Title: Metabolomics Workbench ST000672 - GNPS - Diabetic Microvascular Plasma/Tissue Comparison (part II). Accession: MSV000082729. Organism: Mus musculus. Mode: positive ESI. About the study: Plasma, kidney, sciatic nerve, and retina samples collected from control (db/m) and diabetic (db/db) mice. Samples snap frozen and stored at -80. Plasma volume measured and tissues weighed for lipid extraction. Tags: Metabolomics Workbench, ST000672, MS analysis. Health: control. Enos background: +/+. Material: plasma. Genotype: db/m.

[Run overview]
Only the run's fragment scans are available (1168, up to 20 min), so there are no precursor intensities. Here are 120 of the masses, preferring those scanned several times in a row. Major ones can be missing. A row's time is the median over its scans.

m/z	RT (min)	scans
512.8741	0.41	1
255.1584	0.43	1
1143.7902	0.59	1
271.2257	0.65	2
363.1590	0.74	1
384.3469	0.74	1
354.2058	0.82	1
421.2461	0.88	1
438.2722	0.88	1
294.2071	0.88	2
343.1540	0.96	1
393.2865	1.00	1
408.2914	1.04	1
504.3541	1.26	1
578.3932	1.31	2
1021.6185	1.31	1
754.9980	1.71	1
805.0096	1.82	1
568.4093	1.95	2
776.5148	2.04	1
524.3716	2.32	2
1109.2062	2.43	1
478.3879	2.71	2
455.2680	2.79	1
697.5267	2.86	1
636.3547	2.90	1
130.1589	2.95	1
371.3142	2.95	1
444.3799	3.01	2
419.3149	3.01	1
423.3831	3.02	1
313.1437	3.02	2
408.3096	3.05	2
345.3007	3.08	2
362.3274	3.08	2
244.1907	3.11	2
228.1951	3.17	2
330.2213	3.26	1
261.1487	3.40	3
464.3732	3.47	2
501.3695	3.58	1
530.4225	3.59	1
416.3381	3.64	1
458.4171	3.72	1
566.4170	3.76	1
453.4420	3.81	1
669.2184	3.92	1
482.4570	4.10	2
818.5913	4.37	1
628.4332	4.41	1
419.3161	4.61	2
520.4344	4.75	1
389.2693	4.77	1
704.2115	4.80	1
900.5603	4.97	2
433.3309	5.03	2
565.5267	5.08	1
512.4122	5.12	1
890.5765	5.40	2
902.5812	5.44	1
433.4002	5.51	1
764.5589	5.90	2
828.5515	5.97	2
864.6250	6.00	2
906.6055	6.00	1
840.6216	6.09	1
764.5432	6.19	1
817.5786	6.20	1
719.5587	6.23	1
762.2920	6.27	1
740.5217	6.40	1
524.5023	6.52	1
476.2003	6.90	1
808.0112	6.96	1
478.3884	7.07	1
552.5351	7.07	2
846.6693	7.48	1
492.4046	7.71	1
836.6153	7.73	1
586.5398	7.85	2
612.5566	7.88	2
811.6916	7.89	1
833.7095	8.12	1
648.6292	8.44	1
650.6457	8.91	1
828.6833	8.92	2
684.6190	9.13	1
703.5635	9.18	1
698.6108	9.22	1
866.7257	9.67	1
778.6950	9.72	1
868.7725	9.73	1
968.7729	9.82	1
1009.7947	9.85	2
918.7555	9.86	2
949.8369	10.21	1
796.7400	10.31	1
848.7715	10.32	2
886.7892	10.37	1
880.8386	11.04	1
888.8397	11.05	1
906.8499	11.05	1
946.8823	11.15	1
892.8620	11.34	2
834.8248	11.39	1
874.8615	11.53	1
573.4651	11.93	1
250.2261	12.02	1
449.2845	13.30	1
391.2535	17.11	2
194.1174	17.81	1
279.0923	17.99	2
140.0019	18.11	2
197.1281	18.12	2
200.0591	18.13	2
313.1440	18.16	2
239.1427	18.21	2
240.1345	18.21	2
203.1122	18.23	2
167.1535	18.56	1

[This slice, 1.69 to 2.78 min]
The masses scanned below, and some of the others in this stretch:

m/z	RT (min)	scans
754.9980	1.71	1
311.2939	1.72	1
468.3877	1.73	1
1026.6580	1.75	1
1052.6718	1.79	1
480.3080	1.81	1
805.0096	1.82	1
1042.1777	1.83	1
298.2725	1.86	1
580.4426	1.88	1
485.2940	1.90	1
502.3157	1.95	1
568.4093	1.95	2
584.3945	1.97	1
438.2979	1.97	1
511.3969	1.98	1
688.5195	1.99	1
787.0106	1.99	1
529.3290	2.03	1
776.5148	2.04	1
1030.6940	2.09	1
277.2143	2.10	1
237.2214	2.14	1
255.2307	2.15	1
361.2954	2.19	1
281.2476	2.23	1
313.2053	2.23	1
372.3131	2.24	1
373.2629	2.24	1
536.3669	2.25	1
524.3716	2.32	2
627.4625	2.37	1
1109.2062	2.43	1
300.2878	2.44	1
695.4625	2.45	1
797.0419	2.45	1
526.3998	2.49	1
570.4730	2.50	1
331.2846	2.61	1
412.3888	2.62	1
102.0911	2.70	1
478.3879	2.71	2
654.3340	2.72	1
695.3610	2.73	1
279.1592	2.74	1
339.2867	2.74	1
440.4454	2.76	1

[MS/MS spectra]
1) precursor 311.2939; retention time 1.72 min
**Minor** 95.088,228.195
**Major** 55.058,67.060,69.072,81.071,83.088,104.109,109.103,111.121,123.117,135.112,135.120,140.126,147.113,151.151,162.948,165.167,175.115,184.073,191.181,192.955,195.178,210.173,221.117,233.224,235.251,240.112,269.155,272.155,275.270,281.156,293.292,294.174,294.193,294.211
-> By mass alone: 123.117 C9H15+.

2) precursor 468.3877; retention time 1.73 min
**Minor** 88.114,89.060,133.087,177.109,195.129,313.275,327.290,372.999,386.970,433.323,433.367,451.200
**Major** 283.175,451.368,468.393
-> Tentative composition C24H54NO7+. The call may need more than this one scan.

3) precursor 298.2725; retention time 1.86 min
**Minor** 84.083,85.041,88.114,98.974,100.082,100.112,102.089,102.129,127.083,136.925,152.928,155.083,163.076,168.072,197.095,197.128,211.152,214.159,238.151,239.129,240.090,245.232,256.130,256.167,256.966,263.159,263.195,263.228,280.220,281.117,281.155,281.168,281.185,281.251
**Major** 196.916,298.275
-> Tentative composition C18H36NO2+. This scan alone may not settle the call.

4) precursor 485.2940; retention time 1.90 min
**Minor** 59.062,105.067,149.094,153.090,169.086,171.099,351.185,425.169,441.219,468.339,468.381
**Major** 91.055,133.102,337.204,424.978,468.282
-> By mass alone: 133.102 C10H13+, 91.055 C7H7+. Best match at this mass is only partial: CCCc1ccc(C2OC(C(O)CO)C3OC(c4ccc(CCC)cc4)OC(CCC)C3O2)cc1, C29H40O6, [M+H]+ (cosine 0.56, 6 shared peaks).

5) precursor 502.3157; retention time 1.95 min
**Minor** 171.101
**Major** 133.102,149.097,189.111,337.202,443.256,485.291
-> Neutral losses: NH3 to 485.291. By mass alone: 133.102 C10H13+.

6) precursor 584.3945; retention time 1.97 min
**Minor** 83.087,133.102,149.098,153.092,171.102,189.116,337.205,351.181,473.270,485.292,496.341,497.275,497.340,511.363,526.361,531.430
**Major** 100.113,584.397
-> By mass alone: 133.102 C10H13+, 100.113 C6H14N+.

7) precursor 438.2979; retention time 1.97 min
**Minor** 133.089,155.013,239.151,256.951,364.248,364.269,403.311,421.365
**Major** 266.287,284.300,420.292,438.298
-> Tentative composition C21H45NO6P+. This ion alone may not settle the call.

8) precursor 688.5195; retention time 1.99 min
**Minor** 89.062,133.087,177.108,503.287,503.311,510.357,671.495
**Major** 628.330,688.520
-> Neutral losses: NH3 to 671.495. By mass alone: 133.087 C6H13O3+. Often a marker: 133.087 (polyethylene glycol unit); isomers are possible.

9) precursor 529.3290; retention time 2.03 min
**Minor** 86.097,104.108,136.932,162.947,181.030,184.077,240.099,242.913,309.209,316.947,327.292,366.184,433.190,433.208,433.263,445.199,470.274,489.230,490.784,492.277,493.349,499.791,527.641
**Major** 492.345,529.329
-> By mass alone: 104.108 C5H14NO+, 86.097 C5H12N+. Often a marker: 104.108 (choline); isomers are possible.

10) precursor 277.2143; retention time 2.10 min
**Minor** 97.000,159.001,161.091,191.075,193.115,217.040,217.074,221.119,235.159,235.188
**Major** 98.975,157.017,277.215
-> The ion is C16H30NaO2+. This ion alone may not settle the call.

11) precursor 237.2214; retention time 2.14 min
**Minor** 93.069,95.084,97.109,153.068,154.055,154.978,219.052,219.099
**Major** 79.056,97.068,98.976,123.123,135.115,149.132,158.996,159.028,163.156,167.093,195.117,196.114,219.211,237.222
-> Ion C16H29O+, likely [M+H]+ of C16H28O; structure open.

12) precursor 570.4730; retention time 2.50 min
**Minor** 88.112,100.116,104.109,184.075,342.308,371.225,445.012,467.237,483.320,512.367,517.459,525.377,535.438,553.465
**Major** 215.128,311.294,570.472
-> Tentative formulas, best first: C33H64NO6+, score 0.12.

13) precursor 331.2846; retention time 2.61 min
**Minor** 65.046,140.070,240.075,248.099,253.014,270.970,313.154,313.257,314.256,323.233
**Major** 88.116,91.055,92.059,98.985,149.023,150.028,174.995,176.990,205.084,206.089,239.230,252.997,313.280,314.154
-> The ion is C19H39O4+. Much of the strong signal is not assigned to this ion.

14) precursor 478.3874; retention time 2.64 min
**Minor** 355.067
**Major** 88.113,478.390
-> The ion is C29H52NO4+. This scan alone may not settle the call. Confidence 0.93.
Peak formulas, by exact mass: m/z 88.113 C5H14N+; m/z 478.390 C29H52NO4+ precursor

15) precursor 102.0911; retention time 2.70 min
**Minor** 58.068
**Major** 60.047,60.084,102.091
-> Tentative composition C5H12NO+.

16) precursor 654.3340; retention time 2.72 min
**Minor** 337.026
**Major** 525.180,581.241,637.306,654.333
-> Tentatively CC(C)(C)c1ccc(OP2(=O)OCC3(CO2)COP(=O)(Oc2ccc(C(C)(C)C)cc2C(C)(C)C)OC3)c(C(C)(C)C)c1 (C33H50O8P2, [M+NH4]+). Confidence 0.63.
Candidates for C33H50O8P2 [M+NH4]+, with the chance of each: 0.63 CC(C)(C)c1ccc(OP2(=O)OCC3(CO2)COP(=O)(Oc2ccc(C(C)(C)C)cc2C(C)(C)C)OC3)c(C(C)(C)C)c1; 0.37 not listed
Peak formulas, by exact mass: m/z 525.180 C25H35O8P2+; m/z 581.241 C29H43O8P2+ (C4H11N lost); m/z 637.306 C33H51O8P2+ (NH3 lost); m/z 654.333 C33H54NO8P2+ precursor

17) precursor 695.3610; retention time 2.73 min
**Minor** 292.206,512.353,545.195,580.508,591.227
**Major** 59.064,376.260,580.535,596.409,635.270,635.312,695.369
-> Tentative composition C35H57N2O8P2+. This ion alone may not settle the call.

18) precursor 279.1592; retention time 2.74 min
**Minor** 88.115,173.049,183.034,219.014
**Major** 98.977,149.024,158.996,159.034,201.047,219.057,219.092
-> Likely calcium adduct ion: CaC10H27N2O4+. Confidence 0.73.

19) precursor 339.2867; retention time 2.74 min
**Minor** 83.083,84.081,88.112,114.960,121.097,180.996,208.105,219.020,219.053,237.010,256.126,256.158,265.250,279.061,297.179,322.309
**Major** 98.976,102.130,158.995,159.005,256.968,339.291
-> By mass alone: 121.097 C4H13N2O2+, 88.112 C5H14N+, 84.081 C5H10N+. Often a marker: 84.081 (lysine or pipecolate immonium); isomers are possible.

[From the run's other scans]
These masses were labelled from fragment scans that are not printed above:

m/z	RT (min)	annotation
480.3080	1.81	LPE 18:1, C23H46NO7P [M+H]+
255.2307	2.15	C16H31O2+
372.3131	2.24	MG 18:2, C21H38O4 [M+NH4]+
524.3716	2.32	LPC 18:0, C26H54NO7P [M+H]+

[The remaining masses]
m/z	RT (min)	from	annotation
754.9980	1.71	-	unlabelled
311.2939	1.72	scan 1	unlabelled
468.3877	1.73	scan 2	tentatively C24H54NO7+
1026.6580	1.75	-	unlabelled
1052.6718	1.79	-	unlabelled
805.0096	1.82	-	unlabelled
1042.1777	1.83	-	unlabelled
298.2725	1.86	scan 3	tentatively C18H36NO2+
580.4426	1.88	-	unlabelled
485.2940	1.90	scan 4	unlabelled
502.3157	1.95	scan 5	unlabelled
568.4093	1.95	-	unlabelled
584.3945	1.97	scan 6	unlabelled
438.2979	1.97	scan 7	tentatively C21H45NO6P+
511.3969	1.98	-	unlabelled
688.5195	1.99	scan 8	unlabelled
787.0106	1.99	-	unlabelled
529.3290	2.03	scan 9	unlabelled
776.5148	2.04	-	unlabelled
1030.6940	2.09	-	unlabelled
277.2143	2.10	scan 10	probably C16H30NaO2+
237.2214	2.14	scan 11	probably C16H28O [M+H]+
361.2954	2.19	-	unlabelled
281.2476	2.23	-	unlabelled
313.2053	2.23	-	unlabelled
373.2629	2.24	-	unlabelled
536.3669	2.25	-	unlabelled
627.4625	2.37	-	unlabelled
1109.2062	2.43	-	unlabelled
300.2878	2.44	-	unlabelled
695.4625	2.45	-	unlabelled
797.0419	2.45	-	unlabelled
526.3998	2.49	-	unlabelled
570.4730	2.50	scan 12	unlabelled
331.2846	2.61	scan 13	probably C19H39O4+ (the spectrum may be mixed)
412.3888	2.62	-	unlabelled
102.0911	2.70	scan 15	tentatively C5H12NO+
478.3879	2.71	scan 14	probably C29H52NO4+
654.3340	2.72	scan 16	tentatively CC(C)(C)c1ccc(OP2(=O)OCC3(CO2)COP(=O)(Oc2ccc(C(C)(C)C)cc2C(C)(C)C)OC3)c(C(C)(C)C)c1, C33H50O8P2 [M+NH4]+, usually a lab contaminant
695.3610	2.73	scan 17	tentatively C35H57N2O8P2+
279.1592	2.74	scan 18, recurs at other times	probably a calcium adduct ion (perhaps background, or a peak's tail)
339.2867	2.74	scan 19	unlabelled
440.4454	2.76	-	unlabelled